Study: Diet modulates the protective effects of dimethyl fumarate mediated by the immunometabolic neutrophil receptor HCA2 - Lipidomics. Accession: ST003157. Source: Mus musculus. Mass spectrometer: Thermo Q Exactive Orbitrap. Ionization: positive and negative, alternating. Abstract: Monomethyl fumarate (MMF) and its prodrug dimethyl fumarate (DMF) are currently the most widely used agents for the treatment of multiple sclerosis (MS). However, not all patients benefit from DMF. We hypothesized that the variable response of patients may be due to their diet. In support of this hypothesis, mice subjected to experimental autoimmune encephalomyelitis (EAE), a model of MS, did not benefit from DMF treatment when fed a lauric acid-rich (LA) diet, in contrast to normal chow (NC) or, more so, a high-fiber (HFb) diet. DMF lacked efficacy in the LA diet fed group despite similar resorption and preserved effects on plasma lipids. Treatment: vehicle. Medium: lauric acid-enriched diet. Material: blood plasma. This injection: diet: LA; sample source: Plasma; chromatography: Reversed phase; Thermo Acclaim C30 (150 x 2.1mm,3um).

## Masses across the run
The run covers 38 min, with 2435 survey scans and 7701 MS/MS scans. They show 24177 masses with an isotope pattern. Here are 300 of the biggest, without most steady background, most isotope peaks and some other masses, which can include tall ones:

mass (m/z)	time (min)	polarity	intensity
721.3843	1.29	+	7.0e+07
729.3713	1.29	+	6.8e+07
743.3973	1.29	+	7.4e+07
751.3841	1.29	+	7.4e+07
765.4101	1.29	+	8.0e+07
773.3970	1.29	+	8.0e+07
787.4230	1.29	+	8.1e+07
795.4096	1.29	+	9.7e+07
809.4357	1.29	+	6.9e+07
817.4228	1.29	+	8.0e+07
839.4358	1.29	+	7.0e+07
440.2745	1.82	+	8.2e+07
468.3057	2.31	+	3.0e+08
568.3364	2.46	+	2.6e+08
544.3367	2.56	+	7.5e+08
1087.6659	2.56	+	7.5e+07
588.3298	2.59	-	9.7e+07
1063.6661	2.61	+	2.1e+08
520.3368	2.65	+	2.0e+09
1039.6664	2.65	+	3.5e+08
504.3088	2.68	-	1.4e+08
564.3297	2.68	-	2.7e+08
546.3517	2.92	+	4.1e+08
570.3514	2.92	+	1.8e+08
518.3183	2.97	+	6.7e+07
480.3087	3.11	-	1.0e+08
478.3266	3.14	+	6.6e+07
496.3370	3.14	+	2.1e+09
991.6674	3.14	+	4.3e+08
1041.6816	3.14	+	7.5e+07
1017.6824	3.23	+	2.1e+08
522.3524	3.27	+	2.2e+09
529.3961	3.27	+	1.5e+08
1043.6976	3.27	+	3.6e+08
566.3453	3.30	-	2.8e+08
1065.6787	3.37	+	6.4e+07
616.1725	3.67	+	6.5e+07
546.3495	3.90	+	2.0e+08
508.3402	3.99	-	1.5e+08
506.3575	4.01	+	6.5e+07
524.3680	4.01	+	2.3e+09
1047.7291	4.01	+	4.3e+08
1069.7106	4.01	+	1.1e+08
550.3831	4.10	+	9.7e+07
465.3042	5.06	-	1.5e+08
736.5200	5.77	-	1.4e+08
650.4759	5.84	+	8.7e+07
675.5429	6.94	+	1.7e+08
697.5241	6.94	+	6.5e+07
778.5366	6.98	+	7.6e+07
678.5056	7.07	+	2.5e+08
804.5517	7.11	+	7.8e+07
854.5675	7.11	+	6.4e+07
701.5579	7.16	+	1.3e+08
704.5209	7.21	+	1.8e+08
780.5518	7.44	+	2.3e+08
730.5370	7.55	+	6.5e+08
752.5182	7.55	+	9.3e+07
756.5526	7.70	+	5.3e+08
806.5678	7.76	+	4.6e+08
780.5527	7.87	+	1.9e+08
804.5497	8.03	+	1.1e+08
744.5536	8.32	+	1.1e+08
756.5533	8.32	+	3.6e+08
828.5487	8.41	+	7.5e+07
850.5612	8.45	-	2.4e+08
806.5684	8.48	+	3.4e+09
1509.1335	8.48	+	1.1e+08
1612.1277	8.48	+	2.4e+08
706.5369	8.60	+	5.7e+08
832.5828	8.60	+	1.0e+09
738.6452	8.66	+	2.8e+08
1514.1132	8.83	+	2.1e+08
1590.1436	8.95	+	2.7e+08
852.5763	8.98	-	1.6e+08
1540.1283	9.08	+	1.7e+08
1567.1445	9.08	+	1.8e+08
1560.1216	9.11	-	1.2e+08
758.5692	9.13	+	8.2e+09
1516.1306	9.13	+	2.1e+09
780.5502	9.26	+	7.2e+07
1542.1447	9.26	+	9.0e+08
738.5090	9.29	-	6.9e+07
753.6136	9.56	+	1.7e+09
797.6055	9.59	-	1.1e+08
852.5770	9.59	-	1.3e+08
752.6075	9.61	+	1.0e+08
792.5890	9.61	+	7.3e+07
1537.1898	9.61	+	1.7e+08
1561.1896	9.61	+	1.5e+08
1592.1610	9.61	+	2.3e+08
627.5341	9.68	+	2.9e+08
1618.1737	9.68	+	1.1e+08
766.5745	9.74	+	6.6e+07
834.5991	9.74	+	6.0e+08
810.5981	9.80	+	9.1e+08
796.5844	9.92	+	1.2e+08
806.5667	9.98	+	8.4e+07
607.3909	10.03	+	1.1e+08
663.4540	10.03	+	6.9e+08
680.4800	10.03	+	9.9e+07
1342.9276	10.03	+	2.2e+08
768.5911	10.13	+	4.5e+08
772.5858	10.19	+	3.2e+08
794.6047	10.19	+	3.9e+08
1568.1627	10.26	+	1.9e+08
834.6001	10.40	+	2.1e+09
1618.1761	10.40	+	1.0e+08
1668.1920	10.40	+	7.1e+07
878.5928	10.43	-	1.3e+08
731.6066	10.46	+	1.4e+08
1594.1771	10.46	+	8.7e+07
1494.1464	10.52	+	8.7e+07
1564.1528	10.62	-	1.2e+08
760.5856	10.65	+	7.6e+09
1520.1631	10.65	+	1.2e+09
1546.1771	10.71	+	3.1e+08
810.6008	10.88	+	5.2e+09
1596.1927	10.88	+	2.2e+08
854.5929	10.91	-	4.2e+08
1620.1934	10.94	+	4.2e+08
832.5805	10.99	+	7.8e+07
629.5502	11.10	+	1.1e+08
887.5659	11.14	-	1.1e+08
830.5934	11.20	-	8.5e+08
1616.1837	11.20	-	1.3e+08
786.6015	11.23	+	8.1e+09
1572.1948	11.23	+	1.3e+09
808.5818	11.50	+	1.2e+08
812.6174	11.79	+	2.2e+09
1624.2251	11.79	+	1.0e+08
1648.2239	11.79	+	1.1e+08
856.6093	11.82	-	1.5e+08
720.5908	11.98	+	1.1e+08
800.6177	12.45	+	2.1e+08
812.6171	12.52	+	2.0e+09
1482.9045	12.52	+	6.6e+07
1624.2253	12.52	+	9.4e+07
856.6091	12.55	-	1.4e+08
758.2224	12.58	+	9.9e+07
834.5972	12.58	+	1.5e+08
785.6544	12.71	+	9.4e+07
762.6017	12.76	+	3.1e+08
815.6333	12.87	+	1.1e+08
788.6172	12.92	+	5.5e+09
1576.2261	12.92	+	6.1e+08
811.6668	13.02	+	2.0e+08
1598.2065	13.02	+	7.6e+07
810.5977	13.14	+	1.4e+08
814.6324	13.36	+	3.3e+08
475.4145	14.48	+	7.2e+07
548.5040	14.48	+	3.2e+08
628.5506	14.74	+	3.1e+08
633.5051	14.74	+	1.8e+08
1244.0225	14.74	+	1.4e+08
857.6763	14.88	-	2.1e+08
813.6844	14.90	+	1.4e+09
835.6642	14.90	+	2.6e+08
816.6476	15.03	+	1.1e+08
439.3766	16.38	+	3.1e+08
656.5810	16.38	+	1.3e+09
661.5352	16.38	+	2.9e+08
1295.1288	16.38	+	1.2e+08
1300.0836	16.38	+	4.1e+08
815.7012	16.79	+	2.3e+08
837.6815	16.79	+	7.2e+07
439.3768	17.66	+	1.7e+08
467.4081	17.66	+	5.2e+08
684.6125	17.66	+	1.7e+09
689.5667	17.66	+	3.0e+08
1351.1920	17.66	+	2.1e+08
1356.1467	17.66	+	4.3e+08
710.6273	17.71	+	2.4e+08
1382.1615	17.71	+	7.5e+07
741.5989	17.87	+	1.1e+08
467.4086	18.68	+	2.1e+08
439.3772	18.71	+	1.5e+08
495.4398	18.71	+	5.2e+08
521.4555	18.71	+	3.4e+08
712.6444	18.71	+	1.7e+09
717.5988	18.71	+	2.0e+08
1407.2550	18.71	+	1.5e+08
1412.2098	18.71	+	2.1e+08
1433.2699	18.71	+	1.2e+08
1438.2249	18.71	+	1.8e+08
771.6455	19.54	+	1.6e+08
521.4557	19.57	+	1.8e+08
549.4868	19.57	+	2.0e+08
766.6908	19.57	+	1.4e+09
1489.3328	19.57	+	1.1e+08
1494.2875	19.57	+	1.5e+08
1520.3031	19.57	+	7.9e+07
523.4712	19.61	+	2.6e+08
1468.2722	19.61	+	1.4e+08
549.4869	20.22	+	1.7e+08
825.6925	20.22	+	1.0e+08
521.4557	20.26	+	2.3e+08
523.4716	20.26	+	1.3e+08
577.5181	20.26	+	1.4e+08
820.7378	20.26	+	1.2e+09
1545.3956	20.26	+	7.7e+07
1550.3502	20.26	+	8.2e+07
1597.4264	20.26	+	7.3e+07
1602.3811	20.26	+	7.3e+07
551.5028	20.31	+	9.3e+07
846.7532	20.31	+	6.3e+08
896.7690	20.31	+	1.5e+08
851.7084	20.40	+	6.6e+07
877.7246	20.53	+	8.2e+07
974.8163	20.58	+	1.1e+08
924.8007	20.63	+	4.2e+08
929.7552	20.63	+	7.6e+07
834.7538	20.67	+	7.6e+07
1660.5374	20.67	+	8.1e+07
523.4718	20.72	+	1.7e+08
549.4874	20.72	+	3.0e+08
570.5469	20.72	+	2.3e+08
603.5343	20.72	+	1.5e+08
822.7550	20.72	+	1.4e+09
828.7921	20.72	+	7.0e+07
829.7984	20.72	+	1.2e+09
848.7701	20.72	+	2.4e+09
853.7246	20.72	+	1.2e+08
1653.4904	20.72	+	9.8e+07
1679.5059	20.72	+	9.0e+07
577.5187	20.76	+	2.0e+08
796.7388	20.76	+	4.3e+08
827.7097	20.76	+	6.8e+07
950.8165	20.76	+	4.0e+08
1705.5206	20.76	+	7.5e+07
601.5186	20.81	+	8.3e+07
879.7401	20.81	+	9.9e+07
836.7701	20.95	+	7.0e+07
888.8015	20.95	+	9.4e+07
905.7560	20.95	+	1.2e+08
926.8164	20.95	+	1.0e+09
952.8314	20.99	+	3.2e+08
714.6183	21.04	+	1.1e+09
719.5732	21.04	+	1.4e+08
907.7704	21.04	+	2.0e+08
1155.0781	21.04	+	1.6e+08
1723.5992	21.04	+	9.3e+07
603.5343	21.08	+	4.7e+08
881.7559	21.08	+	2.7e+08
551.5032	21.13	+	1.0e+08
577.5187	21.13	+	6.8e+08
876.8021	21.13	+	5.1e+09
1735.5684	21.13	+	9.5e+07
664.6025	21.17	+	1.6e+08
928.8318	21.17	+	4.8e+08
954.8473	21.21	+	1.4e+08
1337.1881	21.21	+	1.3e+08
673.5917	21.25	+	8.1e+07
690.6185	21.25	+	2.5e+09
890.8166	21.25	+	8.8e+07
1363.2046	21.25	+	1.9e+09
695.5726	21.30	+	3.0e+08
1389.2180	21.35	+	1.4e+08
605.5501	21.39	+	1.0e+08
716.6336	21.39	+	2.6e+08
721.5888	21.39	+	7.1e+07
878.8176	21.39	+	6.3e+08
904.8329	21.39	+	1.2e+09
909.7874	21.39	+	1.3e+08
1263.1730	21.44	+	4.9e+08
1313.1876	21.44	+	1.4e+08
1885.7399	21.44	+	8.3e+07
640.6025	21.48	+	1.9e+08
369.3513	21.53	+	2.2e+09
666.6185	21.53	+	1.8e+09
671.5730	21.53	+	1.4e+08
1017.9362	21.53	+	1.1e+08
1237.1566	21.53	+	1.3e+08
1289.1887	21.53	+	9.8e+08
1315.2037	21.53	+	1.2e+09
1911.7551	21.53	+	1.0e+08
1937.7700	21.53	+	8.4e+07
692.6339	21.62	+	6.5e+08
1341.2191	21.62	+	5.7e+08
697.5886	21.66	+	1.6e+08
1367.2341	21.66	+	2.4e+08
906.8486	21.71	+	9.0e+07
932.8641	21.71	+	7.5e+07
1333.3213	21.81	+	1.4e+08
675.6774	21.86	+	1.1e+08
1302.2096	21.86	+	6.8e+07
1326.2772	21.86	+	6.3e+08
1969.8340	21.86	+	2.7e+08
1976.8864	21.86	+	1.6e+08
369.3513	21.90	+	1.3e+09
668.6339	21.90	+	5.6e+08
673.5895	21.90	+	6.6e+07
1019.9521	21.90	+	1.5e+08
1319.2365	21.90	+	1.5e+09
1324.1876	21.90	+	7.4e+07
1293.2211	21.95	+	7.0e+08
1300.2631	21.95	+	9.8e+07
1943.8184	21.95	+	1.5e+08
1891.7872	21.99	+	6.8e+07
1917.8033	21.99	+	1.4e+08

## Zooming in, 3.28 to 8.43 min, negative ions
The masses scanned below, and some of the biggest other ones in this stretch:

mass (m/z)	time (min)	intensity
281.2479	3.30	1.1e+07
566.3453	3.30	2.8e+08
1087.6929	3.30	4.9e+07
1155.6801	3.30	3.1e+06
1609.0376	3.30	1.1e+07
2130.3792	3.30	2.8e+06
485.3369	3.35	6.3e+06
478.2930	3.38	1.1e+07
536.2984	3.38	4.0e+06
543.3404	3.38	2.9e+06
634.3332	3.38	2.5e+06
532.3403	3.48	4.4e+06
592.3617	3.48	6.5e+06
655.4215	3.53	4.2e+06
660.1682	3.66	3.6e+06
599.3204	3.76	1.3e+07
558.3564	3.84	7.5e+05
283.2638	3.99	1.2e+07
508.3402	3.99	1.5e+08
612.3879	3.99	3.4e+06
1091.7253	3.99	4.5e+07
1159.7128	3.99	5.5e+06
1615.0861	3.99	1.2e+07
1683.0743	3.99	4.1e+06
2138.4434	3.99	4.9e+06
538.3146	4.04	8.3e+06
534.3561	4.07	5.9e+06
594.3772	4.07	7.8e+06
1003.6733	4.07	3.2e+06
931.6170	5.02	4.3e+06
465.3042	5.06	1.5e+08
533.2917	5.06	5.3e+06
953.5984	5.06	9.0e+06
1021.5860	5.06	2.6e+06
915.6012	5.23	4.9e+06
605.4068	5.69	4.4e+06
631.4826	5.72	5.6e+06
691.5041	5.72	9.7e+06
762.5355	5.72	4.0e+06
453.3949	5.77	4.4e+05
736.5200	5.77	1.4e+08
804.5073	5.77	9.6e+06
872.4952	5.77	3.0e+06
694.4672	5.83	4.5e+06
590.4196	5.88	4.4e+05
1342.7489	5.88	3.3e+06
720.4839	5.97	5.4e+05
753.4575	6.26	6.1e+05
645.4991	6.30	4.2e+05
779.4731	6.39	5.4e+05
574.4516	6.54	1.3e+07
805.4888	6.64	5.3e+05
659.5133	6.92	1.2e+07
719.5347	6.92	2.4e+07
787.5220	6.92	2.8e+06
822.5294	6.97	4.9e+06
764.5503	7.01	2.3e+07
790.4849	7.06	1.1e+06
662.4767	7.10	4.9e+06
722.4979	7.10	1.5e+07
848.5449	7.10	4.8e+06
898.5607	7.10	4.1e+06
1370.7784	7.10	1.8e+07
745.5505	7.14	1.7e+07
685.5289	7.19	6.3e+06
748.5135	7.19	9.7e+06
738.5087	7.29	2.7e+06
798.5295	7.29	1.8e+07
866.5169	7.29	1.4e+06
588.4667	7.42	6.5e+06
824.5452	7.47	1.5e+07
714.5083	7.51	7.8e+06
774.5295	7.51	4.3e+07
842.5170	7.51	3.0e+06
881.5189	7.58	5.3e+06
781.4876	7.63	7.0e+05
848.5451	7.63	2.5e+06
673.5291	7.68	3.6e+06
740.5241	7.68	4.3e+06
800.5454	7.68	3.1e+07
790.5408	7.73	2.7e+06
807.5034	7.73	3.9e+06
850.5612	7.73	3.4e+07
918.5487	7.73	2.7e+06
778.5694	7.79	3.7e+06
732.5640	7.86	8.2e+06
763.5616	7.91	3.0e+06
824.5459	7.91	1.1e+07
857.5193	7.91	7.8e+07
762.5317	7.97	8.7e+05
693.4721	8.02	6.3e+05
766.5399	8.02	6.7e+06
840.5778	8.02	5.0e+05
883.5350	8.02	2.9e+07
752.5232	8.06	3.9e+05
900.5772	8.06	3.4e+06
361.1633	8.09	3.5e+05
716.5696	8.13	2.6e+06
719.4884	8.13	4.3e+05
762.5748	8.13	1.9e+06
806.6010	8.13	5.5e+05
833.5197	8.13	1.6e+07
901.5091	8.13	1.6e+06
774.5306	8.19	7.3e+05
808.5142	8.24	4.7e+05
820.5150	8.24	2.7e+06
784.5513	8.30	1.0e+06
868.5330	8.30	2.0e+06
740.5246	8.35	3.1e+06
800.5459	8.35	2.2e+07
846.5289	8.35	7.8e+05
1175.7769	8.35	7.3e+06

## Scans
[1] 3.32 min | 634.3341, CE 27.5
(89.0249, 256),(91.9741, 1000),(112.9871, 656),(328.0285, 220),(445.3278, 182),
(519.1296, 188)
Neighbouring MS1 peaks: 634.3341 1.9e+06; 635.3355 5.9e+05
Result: Composition C28H54NNaO11P-; not identified further. Another ion of the same compound would help confirm this.
Peak assignments:
- 89.0249 C3H5O3-
- 445.3278 C26H46NaO4-

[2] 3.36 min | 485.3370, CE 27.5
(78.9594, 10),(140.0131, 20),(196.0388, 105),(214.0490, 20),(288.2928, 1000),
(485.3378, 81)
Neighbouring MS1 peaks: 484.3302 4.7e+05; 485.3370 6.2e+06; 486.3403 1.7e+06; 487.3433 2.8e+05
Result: Tentative formulas, best first: C22H50N2O7P-, score 0.28. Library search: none.

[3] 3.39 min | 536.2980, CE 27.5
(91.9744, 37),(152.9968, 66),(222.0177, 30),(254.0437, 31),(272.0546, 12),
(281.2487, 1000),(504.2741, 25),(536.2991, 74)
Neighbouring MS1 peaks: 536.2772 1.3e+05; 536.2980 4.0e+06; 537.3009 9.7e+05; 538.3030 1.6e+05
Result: Tentatively CCCCCCCCC=CCCCCCCCC(=O)OCC(O)COP(=O)(O)OCC(N)C(=O)OC or a related isomer (C25H48NO9P, [M-H]-). Likely class: Glycerophospholipids.
Candidates for C25H48NO9P [M-H]-, with the chance of each:
- CCCCCCCCC=CCCCCCCCC(=O)OCC(O)COP(=O)(O)OCC(N)C(=O)OC: 35%
- CCCCCCCCC=CCCCCCCCC(=O)OC(COC)COP(=O)(O)OCC(N)C(=O)O: 8%
- CCCCCCCCC=CCCCCCCCC(=O)OCC(COC)OP(=O)(O)OCC(N)C(=O)O: 7%
- CCCCCCCCC=CCCCCCCCC(=O)OCC(COP(=O)(O)OCC(N)C(=O)O)OC: 5%
- other: 45%
Peak assignments:
- 152.9968 C3H6O5P-
- 281.2487 C18H33O2-
- 536.2991 C25H47NO9P- precursor

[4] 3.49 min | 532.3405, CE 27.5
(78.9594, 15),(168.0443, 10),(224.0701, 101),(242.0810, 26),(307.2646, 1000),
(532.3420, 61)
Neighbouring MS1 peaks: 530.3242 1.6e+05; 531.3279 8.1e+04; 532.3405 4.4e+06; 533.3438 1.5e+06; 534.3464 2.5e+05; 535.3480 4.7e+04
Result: Composition C27H51NO7P-; not identified further. Another ion of the same compound would help confirm this.
Peak assignments:
- 224.0701 C7H15NO5P-
- 307.2646 C20H35O2-
- 532.3420 C27H51NO7P- precursor

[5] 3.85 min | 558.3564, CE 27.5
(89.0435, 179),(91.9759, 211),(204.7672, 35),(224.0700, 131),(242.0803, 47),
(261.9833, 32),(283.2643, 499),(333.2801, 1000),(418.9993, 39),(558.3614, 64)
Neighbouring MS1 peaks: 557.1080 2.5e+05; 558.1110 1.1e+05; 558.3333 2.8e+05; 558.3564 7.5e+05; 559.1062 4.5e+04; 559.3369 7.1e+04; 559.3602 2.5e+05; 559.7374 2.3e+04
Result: Composition C29H53NO7P-; not identified further. Another ion of the same compound would help confirm this.
Peak assignments:
- 224.0700 C7H15NO5P-
- 242.0803 C7H17NO6P-
- 283.2643 C18H35O2-
- 333.2801 C22H37O2-
- 558.3614 C29H53NO7P- precursor

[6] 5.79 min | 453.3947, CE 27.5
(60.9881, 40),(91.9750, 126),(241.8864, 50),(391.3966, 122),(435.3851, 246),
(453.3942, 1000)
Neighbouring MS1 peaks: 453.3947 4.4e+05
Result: Tentatively the lipid FA 28:1;O2 (C28H54O4, [M-H]-).
Peak assignments:
- 391.3966 C27H51O- (loss of CH2O3)
- 435.3851 C28H51O3- (loss of H2O)
- 453.3942 C28H53O4- precursor

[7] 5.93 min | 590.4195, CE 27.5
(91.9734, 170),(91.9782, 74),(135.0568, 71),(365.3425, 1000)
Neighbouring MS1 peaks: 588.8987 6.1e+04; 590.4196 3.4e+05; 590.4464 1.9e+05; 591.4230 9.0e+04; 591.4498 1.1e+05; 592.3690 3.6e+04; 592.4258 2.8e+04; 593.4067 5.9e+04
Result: Composition C31H61NO7P-; not identified further. Another ion of the same compound would help confirm this.
Peak assignments:
- 365.3425 C24H45O2-

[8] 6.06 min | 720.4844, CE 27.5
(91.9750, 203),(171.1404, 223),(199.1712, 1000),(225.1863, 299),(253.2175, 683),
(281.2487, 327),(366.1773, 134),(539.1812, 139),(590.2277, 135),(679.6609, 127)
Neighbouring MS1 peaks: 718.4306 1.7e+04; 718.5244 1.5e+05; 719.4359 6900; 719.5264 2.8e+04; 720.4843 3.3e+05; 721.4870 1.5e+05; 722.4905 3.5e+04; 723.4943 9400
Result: C37H71NO10P-; most likely C36H70NO8P as [M+HCOO]-. No structure assigned. Likely class: Glycerophospholipids.
Peak assignments:
- 171.1404 C10H19O2-
- 199.1712 C12H23O2-
- 225.1863 C14H25O2-
- 253.2175 C16H29O2-
- 281.2487 C18H33O2-

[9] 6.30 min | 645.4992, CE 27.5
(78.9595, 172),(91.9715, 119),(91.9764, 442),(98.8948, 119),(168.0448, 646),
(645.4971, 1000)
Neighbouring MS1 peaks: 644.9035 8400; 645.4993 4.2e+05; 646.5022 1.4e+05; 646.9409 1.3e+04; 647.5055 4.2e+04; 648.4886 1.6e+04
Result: C35H70N2O6P-; most likely C35H71N2O6P as [M-H]-. No structure assigned.
Peak assignments:
- 78.9595 O3P-
- 645.4971 C35H70N2O6P- precursor

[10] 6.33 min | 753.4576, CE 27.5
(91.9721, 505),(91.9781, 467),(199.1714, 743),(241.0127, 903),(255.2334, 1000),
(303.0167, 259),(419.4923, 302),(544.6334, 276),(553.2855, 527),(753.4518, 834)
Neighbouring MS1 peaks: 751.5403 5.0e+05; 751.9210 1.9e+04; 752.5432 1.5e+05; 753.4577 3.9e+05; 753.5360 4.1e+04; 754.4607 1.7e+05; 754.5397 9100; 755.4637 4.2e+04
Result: PI 12:0_16:0, C37H71O13P, [M-H]-; phosphatidylinositol by its class-specific fragments. Branching and the place of the chain on the backbone are not determined.
Peak assignments:
- 199.1714 C12H23O2-
- 241.0127 C6H10O8P-
- 255.2334 C16H31O2-
- 753.4518 C37H70O13P- precursor

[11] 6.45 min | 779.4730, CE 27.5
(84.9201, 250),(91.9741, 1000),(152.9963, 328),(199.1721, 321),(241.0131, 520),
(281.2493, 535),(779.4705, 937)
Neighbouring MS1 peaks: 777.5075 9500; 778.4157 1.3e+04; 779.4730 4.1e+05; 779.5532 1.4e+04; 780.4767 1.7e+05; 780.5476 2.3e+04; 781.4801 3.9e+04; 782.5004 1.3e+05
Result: phosphatidylinositol; PI 12:0_18:1; C39H73O13P; [M-H]-.
Peak assignments:
- 152.9963 C3H6O5P-
- 199.1721 C12H23O2-
- 281.2493 C18H33O2-
- 779.4705 C39H72O13P- precursor

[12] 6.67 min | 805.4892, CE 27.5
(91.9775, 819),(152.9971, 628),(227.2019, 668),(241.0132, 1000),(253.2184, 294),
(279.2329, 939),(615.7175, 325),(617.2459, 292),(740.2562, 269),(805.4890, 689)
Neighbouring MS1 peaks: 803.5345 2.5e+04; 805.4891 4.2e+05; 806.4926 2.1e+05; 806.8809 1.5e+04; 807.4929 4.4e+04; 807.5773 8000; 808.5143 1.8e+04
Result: Lipid: PI 32:2 (C41H75O13P, [M-H]-). Only the total of carbons and double bonds is known.
Peak assignments:
- 152.9971 C3H6O5P-
- 227.2019 C14H27O2-
- 253.2184 C16H29O2-
- 279.2329 C18H31O2-
- 805.4890 C41H74O13P- precursor

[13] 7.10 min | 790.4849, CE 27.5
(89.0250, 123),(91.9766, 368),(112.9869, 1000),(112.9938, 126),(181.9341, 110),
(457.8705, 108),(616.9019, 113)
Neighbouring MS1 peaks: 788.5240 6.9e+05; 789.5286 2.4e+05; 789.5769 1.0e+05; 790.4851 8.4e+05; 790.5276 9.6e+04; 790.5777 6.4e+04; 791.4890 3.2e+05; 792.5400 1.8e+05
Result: Composition C38H74NNaO12P-; not identified further. Another ion of the same compound would help confirm this.
Peak assignments:
- 89.0250 C3H5O3-

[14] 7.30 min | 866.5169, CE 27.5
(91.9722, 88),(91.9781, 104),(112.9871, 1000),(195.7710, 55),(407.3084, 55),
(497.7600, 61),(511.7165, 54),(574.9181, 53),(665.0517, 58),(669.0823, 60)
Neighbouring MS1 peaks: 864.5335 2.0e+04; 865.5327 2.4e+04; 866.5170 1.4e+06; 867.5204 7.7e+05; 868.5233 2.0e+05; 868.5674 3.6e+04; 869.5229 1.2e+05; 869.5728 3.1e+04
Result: Composition C44H78NNaO12P-; not identified further. Another ion of the same compound would help confirm this.

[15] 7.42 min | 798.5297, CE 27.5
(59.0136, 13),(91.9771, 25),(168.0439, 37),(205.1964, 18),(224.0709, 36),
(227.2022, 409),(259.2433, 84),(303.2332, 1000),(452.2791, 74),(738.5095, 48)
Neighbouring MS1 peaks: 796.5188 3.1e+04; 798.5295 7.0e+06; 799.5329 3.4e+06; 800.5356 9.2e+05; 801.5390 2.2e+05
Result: The fragments point to phosphatidylcholine: PC 14:0_20:4, C42H76NO8P, [M+HCOO]-.
Peak assignments:
- 227.2022 C14H27O2-
- 259.2433 C19H31-
- 303.2332 C20H31O2-
- 452.2791 C21H43NO7P-
- 738.5095 C41H73NO8P- (loss of C2H4O2)

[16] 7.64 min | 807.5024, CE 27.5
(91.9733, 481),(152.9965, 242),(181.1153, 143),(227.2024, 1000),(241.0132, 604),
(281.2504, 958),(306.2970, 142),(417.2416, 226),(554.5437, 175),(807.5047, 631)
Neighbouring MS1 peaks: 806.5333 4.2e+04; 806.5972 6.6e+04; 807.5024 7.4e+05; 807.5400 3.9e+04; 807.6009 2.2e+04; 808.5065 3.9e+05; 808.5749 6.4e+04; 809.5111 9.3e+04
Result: Fragments are those of a phosphatidylinositol. Mass fits PI 14:0_18:1, C41H77O13P, as [M-H]-. Double-bond positions are not determined.
Peak assignments:
- 152.9965 C3H6O5P-
- 227.2024 C14H27O2-
- 281.2504 C18H33O2-
- 807.5047 C41H76O13P- precursor

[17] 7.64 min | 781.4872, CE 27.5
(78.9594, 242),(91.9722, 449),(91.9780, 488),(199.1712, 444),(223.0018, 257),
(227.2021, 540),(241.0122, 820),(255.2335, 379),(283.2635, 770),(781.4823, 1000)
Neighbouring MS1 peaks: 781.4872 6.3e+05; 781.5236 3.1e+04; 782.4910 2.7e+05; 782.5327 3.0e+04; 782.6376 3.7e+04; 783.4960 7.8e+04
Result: phosphatidylinositol; PI 30:0; C39H75O13P; [M-H]-.
Peak assignments:
- 78.9594 O3P-
- 199.1712 C12H23O2-
- 223.0018 C6H8O7P-
- 227.2021 C14H27O2-
- 241.0122 C6H10O8P-
- 255.2335 C16H31O2-
- 283.2635 C18H35O2-
- 781.4823 C39H74O13P- precursor

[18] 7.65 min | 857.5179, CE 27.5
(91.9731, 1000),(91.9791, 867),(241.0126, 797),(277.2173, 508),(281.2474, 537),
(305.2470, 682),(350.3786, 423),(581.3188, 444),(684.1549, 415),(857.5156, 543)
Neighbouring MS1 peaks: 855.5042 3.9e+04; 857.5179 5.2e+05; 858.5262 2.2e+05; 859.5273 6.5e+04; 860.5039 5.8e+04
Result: The fragments point to phosphatidylinositol: PI 18:1_18:3, C45H79O13P, [M-H]-.
Peak assignments:
- 241.0126 C6H10O8P-
- 277.2173 C18H29O2-
- 281.2474 C18H33O2-
- 305.2470 C20H33O2-
- 857.5156 C45H78O13P- precursor

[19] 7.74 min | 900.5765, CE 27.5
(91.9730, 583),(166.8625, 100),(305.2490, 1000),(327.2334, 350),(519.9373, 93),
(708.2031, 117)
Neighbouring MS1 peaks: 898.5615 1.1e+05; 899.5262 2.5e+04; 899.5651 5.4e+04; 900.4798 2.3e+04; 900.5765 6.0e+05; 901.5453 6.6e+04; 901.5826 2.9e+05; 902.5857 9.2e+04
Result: Composition C51H83NO10P-; not identified further. Likely class: Glycerophospholipids.
Peak assignments:
- 305.2490 C20H33O2-

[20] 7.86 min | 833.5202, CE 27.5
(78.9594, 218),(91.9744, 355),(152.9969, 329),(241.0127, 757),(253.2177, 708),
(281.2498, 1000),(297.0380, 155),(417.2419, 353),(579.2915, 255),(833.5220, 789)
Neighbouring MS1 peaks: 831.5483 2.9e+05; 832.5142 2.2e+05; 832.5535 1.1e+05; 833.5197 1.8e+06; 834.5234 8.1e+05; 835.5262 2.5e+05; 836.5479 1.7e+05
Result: phosphatidylinositol; PI 16:1_18:1; C43H79O13P; [M-H]-. Chain lengths come from the fragments; sn-positions and double-bond positions are open.
Peak assignments:
- 78.9594 O3P-
- 152.9969 C3H6O5P-
- 241.0127 C6H10O8P-
- 253.2177 C16H29O2-
- 281.2498 C18H33O2-
- 579.2915 C27H48O11P-
- 833.5220 C43H78O13P- precursor

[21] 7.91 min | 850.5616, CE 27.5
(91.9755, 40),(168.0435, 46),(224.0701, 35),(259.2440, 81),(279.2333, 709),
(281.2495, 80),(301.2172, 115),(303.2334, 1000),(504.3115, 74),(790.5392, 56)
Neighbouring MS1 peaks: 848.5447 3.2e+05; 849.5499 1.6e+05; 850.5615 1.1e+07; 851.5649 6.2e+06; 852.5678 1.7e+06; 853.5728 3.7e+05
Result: Fragments are those of a phosphatidylcholine. Mass fits PC 18:2_20:4, C46H80NO8P, as [M+HCOO]-.
Peak assignments:
- 168.0435 C4H11NO4P-
- 259.2440 C19H31-
- 279.2333 C18H31O2-
- 281.2495 C18H33O2-
- 301.2172 C20H29O2-
- 303.2334 C20H31O2-
- 504.3115 C25H47NO7P-
- 790.5392 C45H77NO8P- (loss of C2H4O2)

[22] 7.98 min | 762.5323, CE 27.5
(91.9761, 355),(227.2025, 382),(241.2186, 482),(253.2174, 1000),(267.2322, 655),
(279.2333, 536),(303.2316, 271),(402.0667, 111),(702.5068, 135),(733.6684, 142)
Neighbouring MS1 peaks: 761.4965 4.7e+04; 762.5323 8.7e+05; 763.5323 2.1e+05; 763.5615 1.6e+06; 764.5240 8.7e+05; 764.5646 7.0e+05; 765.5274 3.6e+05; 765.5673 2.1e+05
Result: [M+HCOO]- of PC 31:1, C39H76NO8P (rule-based lipid annotation). Only the total of carbons and double bonds is known.
Peak assignments:
- 227.2025 C14H27O2-
- 241.2186 C15H29O2-
- 253.2174 C16H29O2-
- 267.2322 C17H31O2-
- 279.2333 C18H31O2-
- 303.2316 C20H31O2-
- 702.5068 C38H73NO8P- (loss of C2H4O2)

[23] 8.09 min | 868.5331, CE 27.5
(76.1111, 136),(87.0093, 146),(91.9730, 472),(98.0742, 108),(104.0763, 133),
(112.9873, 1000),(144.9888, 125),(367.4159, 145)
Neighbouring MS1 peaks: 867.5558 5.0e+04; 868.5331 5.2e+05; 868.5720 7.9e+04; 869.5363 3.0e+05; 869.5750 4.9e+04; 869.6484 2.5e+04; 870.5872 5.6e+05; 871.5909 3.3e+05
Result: Tentatively the lipid PS 38:5 (C44H76NO10P, [M+CH3COO]-). Another ion of the same compound would help confirm this.
Peak assignments:
- 87.0093 C3H3O3-
- 112.9873 C4HO4-

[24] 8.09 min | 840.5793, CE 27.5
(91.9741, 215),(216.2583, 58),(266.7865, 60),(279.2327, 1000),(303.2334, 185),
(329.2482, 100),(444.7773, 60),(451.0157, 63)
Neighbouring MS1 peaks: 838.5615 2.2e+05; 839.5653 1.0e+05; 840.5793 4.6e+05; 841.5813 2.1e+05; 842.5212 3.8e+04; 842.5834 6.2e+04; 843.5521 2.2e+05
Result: Best ion formula, uncertain: C46H83NO10P-. This scan alone may not settle the call.
Peak assignments:
- 279.2327 C18H31O2-
- 303.2334 C20H31O2-
- 329.2482 C22H33O2-

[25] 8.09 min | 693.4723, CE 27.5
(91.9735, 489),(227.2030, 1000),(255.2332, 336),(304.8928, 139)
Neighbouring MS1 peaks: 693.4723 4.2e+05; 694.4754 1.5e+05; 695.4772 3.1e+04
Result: Best ion formula, uncertain: C36H70O10P-.
Peak assignments:
- 227.2030 C14H27O2-
- 255.2332 C16H31O2-

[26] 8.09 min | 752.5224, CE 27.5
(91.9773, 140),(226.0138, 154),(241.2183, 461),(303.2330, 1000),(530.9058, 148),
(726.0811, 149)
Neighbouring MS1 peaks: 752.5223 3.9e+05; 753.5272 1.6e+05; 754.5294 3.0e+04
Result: Composition C42H75NO8P-; not identified further. Likely class: Glycerophospholipids.
Candidates for C42H76NO8P [M-H]-, with the chance of each:
- CCC=CCC=CCC=CCC=CCCCCCCC(=O)OC(COC(=O)CCCCCCCCCCCCCC)COP(=O)(O)OCCN(C)C: 7%
- CCCCCC=CCC=CCC=CCC=CCCCC(=O)OCC(COP(=O)(O)OCCN(C)C)OC(=O)CCCCCCCCCCCCCC: 4%
- other: 89%
Peak assignments:
- 241.2183 C15H29O2-
- 303.2330 C20H31O2-

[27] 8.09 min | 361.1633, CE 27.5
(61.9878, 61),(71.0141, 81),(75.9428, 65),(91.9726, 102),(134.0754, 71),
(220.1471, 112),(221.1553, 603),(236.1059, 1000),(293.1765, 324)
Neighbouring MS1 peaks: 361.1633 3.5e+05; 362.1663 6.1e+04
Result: Best ion formula, uncertain: C18H26NaO6-. Another ion of the same compound would help confirm this.
Peak assignments:
- 71.0141 C3H3O2-
- 221.1553 C14H21O2-

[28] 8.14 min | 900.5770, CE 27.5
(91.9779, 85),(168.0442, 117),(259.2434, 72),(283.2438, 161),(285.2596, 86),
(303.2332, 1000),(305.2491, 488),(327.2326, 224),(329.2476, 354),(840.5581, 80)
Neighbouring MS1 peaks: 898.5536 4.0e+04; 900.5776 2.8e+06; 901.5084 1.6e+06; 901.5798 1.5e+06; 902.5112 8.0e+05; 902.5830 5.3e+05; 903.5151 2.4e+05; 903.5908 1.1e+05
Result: PC 42:9, C50H82NO8P, [M+HCOO]-; phosphatidylcholine by its class-specific fragments.
Peak assignments:
- 168.0442 C4H11NO4P-
- 259.2434 C19H31-
- 283.2438 C21H31-
- 285.2596 C21H33-
- 303.2332 C20H31O2-
- 305.2491 C20H33O2-
- 329.2476 C22H33O2-
- 840.5581 C49H79NO8P- (loss of C2H4O2)

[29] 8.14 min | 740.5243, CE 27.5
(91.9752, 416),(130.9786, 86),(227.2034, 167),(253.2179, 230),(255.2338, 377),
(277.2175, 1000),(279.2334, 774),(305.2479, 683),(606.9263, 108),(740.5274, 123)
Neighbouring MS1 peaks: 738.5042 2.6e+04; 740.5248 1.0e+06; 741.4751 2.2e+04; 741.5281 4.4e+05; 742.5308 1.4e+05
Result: C41H75NO8P-; most likely C41H76NO8P as [M-H]-. No structure assigned.
Candidates for C41H76NO8P [M-H]-, with the chance of each:
- CCC=CCC=CCC=CCCCCCCCC(=O)OCC(COP(=O)(O)OCCN(C)C)OC(=O)CCCCCCCCCCCCCCC: 13%
- CCC=CCC=CCC=CCCCCCCCC(=O)OC(COC(=O)CCCCCCCCCCCCCCC)COP(=O)(O)OCCN(C)C: 6%
- other: 81%
Peak assignments:
- 227.2034 C14H27O2-
- 253.2179 C16H29O2-
- 255.2338 C16H31O2-
- 277.2175 C18H29O2-
- 279.2334 C18H31O2-
- 305.2479 C20H33O2-
- 740.5274 C41H75NO8P- precursor

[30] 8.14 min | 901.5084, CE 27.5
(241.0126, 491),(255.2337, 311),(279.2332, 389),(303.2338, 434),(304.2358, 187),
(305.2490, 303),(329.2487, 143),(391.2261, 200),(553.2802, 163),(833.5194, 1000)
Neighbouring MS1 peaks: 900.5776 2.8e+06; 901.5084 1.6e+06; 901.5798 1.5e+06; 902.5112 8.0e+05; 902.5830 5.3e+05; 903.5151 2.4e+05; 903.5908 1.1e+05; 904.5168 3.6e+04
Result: This mass peaks at the same time as that of scan 20, and together they fit one molecule, C43H79O13P, as [M-H]- there and [M-H+HCOONa]- here. From this scan alone: Tentatively the lipid PI 36:5 (C45H77O13P, [M+HCOO]-).
Peak assignments:
- 241.0126 C6H10O8P-
- 255.2337 C16H31O2-
- 279.2332 C18H31O2-
- 303.2338 C20H31O2-
- 305.2490 C20H33O2-
- 329.2487 C22H33O2-
- 553.2802 C25H46O11P-

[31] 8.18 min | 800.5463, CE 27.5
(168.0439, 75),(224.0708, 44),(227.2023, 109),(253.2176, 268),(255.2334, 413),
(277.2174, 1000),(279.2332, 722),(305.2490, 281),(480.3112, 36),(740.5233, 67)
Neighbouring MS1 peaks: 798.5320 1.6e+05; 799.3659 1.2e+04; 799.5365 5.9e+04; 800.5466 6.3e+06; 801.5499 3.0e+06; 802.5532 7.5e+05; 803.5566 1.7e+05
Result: PC 34:3, C42H78NO8P, [M+HCOO]-; phosphatidylcholine by its class-specific fragments. Sum composition; the individual chains are not resolved.
Peak assignments:
- 168.0439 C4H11NO4P-
- 227.2023 C14H27O2-
- 253.2176 C16H29O2-
- 255.2334 C16H31O2-
- 277.2174 C18H29O2-
- 279.2332 C18H31O2-
- 305.2490 C20H33O2-
- 740.5233 C41H75NO8P- (loss of C2H4O2)

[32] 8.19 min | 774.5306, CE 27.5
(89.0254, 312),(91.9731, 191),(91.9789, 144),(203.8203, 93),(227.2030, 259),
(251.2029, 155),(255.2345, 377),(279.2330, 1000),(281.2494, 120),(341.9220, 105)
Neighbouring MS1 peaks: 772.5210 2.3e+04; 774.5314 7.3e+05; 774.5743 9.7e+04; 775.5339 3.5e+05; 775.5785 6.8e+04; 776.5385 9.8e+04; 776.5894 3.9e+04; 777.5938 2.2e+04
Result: Best ion formula, uncertain: C41H77NO10P-. This scan alone may not settle the call.
Peak assignments:
- 89.0254 C3H5O3-
- 227.2030 C14H27O2-
- 251.2029 C16H27O2-
- 255.2345 C16H31O2-
- 279.2330 C18H31O2-
- 281.2494 C18H33O2-

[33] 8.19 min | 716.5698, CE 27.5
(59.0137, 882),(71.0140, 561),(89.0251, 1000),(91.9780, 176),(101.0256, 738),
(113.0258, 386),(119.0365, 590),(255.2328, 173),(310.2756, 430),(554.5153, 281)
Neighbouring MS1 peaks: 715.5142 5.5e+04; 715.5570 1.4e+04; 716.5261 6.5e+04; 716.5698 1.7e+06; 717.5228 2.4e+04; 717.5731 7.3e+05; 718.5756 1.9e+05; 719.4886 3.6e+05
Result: Probably HexCer 34:0;O3, C40H79NO9, as [M-H]-.
Peak assignments:
- 59.0137 C2H3O2-
- 71.0140 C3H3O2-
- 89.0251 C3H5O3-
- 101.0256 C4H5O3-
- 113.0258 C5H5O3-
- 119.0365 C4H7O4-
- 255.2328 C16H31O2-
- 310.2756 C19H36NO2-
- 554.5153 C34H68NO4-

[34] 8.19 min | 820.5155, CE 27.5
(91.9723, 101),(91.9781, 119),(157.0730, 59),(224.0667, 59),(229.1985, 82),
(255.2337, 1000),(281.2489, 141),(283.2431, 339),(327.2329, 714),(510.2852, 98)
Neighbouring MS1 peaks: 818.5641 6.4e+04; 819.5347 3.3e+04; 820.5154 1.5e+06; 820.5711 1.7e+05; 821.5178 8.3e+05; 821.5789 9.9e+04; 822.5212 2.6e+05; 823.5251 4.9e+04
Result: C45H75NO10P-; most likely C45H76NO10P as [M-H]-. No structure assigned. Likely class: Glycerophospholipids.
Peak assignments:
- 229.1985 C17H25-
- 255.2337 C16H31O2-
- 281.2489 C18H33O2-
- 283.2431 C21H31-

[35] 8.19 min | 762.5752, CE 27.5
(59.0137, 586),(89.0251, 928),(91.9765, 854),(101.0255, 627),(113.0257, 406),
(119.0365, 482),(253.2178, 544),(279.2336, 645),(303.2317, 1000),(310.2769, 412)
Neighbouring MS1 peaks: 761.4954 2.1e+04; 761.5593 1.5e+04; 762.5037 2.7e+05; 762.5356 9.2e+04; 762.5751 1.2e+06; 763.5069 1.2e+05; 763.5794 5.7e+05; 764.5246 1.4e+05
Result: Appears at about the same time as scan 33, and together they fit one molecule, C40H79NO9, as [M-H]- there and [M+HCOO]- here. The ion is then C41H80NO11-.
Peak assignments:
- 59.0137 C2H3O2-
- 89.0251 C3H5O3-
- 101.0255 C4H5O3-
- 113.0257 C5H5O3-
- 119.0365 C4H7O4-
- 253.2178 C16H29O2-
- 279.2336 C18H31O2-
- 303.2317 C20H31O2-
- 310.2769 C19H36NO2-

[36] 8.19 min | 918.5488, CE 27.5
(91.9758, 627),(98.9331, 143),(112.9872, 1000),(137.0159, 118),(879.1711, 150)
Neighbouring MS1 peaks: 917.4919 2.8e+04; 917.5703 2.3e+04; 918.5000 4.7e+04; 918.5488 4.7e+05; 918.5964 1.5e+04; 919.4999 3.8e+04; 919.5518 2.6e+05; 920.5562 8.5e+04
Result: This mass peaks at the same time as that of scan 21, and the two masses fit one molecule, C46H80NO8P, as [M+HCOO]- there and [M+HCOO+HCOONa]- here. That would make the ion C48H82NNaO12P-.

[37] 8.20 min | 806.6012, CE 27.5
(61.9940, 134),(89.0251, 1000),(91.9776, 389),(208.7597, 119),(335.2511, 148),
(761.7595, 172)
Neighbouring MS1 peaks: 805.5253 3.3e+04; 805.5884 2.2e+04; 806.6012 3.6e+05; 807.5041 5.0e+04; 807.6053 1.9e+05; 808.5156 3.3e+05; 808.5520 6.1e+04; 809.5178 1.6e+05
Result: Tentatively the lipid HexCer 36:0;O4 (C42H83NO10, [M+HCOO]-).
Peak assignments:
- 89.0251 C3H5O3-

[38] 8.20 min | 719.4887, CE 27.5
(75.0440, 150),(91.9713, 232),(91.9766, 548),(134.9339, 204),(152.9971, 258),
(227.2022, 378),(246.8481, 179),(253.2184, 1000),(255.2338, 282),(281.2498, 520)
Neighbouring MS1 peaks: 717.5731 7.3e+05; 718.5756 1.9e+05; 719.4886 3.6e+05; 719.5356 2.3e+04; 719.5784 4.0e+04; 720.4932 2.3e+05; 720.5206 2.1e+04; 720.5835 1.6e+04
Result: Fragments are those of a phosphatidylglycerol (or its isomer BMP). Mass fits PG 32:1, C38H73O10P, as [M-H]-. Sum composition; the individual chains are not resolved.
Peak assignments:
- 75.0440 C3H7O2-
- 152.9971 C3H6O5P-
- 227.2022 C14H27O2-
- 253.2184 C16H29O2-
- 255.2338 C16H31O2-
- 281.2498 C18H33O2-

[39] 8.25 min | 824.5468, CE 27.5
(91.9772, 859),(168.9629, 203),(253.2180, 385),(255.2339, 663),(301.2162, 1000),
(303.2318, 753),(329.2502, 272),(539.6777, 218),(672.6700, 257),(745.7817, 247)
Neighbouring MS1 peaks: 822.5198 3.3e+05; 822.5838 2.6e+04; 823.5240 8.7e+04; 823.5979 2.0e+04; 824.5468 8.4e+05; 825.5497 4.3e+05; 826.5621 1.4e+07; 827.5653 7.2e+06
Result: Probably PC 36:5, C44H78NO8P, as [M+HCOO]-.
Peak assignments:
- 253.2180 C16H29O2-
- 255.2339 C16H31O2-
- 301.2162 C20H29O2-
- 303.2318 C20H31O2-
- 329.2502 C22H33O2-

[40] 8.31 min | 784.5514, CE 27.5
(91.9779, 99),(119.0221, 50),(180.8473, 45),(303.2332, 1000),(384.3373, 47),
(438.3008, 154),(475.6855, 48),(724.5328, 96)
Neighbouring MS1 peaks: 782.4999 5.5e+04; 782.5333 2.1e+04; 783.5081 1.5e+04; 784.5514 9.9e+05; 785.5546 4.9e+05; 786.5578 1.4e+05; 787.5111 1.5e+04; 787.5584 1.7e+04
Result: Tentatively the lipid PC O-34:4 (C42H78NO7P, [M+HCOO]-).
Peak assignments:
- 303.2332 C20H31O2-
- 438.3008 C21H45NO6P-
- 724.5328 C41H75NO7P- (loss of C2H4O2)

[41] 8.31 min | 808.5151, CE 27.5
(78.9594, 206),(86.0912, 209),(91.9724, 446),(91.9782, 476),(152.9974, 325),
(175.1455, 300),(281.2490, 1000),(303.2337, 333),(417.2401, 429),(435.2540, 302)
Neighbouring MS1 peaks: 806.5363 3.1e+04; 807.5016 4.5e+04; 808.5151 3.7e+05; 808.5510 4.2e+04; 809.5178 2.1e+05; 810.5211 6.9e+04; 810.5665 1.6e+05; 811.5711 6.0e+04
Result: This mass peaks at the same time as that of scan 23, and together they fit one molecule, C44H76NO10P, as [M+CH3COO]- there and [M-H]- here. So this ion is probably C44H75NO10P-.
Peak assignments:
- 78.9594 O3P-
- 152.9974 C3H6O5P-
- 281.2490 C18H33O2-
- 303.2337 C20H31O2-

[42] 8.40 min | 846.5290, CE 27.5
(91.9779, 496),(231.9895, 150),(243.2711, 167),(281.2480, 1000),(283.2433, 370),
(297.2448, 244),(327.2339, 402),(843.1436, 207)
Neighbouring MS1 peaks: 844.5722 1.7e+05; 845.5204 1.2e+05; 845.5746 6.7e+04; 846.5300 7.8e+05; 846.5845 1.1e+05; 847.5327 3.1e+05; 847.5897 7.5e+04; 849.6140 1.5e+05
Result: Probably PC 38:8, C46H76NO8P, as [M+HCOO]-.
Peak assignments:
- 243.2711 C16H35O-
- 281.2480 C18H33O2-
- 283.2433 C21H31-
- 297.2448 C18H33O3-

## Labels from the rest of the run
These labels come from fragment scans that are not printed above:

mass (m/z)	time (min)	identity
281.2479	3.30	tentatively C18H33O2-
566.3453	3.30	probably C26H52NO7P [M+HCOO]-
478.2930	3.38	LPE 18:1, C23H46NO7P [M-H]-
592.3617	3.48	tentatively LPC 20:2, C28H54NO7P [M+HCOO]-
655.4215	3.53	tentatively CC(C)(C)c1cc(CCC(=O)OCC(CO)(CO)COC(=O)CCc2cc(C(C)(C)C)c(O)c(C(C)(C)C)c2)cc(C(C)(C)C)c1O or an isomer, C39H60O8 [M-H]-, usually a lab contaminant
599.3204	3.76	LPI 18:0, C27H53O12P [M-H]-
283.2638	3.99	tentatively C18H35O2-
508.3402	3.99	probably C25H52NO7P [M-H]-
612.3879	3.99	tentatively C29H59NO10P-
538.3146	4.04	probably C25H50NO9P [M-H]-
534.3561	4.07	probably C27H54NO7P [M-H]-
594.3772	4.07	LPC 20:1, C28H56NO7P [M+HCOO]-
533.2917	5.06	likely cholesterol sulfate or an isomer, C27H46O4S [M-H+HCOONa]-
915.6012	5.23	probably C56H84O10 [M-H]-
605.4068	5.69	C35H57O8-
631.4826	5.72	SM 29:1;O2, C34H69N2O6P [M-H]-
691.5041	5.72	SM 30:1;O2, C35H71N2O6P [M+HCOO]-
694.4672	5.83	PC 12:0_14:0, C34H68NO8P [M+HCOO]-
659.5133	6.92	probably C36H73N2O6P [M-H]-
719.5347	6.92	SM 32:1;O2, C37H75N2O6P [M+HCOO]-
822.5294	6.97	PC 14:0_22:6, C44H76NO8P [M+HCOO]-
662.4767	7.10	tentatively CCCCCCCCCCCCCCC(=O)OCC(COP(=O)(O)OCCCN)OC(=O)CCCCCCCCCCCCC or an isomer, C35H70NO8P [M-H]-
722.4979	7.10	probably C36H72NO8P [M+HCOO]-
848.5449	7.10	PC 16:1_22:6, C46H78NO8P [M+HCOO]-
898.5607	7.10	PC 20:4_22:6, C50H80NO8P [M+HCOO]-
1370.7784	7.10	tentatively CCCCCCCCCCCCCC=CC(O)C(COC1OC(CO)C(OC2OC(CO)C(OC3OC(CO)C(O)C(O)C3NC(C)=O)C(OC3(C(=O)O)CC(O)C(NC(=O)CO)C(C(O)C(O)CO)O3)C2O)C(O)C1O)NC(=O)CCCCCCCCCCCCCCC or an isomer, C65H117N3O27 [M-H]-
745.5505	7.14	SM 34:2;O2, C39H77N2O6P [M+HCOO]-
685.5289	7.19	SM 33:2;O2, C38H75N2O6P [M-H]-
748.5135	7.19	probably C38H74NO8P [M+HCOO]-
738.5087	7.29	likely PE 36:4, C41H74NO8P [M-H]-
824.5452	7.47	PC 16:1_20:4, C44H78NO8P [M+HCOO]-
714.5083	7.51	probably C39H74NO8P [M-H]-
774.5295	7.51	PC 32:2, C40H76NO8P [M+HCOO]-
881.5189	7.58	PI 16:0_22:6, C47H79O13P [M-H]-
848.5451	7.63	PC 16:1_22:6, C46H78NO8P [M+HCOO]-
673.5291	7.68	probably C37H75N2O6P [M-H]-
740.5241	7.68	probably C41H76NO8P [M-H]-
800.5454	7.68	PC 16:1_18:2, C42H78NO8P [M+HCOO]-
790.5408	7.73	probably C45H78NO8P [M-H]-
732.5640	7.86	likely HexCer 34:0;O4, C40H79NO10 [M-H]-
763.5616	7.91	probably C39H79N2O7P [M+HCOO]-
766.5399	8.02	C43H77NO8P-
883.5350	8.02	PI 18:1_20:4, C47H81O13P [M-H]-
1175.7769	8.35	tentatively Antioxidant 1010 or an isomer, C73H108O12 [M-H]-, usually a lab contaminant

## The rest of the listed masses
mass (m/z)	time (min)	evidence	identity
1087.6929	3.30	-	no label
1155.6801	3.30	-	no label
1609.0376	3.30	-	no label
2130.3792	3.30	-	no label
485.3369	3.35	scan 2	no label
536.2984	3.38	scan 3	tentatively CCCCCCCCC=CCCCCCCCC(=O)OCC(O)COP(=O)(O)OCC(N)C(=O)OC or an isomer, C25H48NO9P [M-H]-
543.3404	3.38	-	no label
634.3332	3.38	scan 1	probably C28H54NNaO11P-
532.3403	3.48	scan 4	probably C27H51NO7P-
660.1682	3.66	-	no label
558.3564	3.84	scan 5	probably C29H53NO7P-
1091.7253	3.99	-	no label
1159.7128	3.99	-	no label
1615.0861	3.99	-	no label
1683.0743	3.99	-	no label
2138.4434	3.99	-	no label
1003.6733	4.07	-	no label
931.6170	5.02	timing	probably [2M-H]- of the molecule that gives 533.2917 (likely cholesterol sulfate or an isomer)
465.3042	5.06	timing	probably [M-H]- of the molecule that gives 533.2917 (likely cholesterol sulfate or an isomer)
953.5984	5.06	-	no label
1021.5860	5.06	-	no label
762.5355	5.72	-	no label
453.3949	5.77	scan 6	tentatively FA 28:1;O2, C28H54O4 [M-H]-
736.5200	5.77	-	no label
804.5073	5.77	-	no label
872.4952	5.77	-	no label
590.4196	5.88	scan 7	probably C31H61NO7P-
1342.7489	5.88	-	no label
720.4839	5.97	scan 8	probably C36H70NO8P [M+HCOO]-
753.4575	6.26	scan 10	PI 12:0_16:0, C37H71O13P [M-H]-
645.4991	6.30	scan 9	probably C35H71N2O6P [M-H]-
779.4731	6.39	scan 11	PI 12:0_18:1, C39H73O13P [M-H]-
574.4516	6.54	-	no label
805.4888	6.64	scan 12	PI 32:2, C41H75O13P [M-H]-
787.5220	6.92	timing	probably [M+HCOO+HCOONa]- of the molecule that gives 719.5347 (SM 32:1;O2)
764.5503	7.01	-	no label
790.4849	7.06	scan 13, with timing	probably [M+HCOO+HCOONa]- of the molecule that gives 722.4979 (C36H72NO8P)
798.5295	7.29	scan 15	PC 14:0_20:4, C42H76NO8P [M+HCOO]-
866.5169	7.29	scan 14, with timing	probably [M+HCOO+HCOONa]- of the molecule that gives 798.5295 (PC 14:0_20:4)
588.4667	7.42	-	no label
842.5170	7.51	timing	probably [M+HCOO+HCOONa]- of the molecule that gives 774.5295 (PC 32:2)
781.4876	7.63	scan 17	PI 30:0, C39H75O13P [M-H]-
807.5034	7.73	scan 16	PI 14:0_18:1, C41H77O13P [M-H]-
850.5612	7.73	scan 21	PC 18:2_20:4, C46H80NO8P [M+HCOO]-
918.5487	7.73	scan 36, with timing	probably [M+HCOO+HCOONa]- of the molecule that gives 850.5612 (PC 18:2_20:4)
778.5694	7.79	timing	probably [M+HCOO]- of the molecule that gives 732.5640 (likely HexCer 34:0;O4)
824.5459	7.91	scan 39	likely PC 36:5, C44H78NO8P [M+HCOO]-
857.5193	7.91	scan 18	PI 18:1_18:3, C45H79O13P [M-H]-
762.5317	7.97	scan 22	PC 31:1, C39H76NO8P [M+HCOO]-
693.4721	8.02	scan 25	tentatively C36H70O10P-
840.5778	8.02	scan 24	tentatively C46H83NO10P-
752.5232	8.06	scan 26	C42H75NO8P-
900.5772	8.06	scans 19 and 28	PC 42:9, C50H82NO8P [M+HCOO]-
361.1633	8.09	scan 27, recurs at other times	tentatively C18H26NaO6- (perhaps background, or a peak's tail)
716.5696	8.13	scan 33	likely HexCer 34:0;O3, C40H79NO9 [M-H]-
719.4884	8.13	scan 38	PG 32:1 or its isomer BMP, C38H73O10P [M-H]-
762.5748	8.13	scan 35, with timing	probably [M+HCOO]- of the molecule that gives 716.5696 (likely HexCer 34:0;O3)
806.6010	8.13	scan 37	tentatively HexCer 36:0;O4, C42H83NO10 [M+HCOO]-
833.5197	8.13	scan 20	PI 16:1_18:1, C43H79O13P [M-H]-
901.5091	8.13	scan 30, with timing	tentatively PI 36:5, C45H77O13P [M+HCOO]-, though it may just be [M-H+HCOONa]- of the molecule that gives 833.5197 (PI 16:1_18:1)
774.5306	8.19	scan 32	tentatively C41H77NO10P-
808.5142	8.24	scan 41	C44H75NO10P-
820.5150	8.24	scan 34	probably C45H76NO10P [M-H]-
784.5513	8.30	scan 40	tentatively PC O-34:4, C42H78NO7P [M+HCOO]-
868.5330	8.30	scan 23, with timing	tentatively PS 38:5, C44H76NO10P [M+CH3COO]-, though it may just be [M+HCOO+HCOONa]- of the molecule that gives 800.5459 (PC 34:3)
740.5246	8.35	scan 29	probably C41H76NO8P [M-H]-
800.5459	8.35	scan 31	PC 34:3, C42H78NO8P [M+HCOO]-
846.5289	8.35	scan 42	likely PC 38:8, C46H76NO8P [M+HCOO]-

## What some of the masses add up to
- At 5.06 min, 3 masses probably come from one molecule, likely cholesterol sulfate or an isomer (C27H46O4S): 533.2917 [M-H+HCOONa]-, 465.3042 [M-H]- and 931.6170 [2M-H]-.
- At 6.92 min, 2 masses probably come from one molecule, SM 32:1;O2 (C37H75N2O6P): 719.5347 [M+HCOO]- and 787.5220 [M+HCOO+HCOONa]-.
- At 7.10 min, 2 masses probably come from one molecule, C36H72NO8P: 722.4979 [M+HCOO]- and 790.4849 [M+HCOO+HCOONa]-.
- At 7.29 min, 2 masses probably come from one molecule, PC 14:0_20:4 (C42H76NO8P): 798.5295 [M+HCOO]- and 866.5169 [M+HCOO+HCOONa]-.
- At 7.51 min, 2 masses probably come from one molecule, PC 32:2 (C40H76NO8P): 774.5295 [M+HCOO]- and 842.5170 [M+HCOO+HCOONa]-.
- At 7.73 min, 2 masses probably come from one molecule, PC 18:2_20:4 (C46H80NO8P): 850.5612 [M+HCOO]- and 918.5487 [M+HCOO+HCOONa]-.
- At 7.86 min, 2 masses probably come from one molecule, likely HexCer 34:0;O4 (C40H79NO10): 732.5640 [M-H]- and 778.5694 [M+HCOO]-.
- At 8.13 min, 2 masses probably come from one molecule, likely HexCer 34:0;O3 (C40H79NO9): 716.5696 [M-H]- and 762.5748 [M+HCOO]-.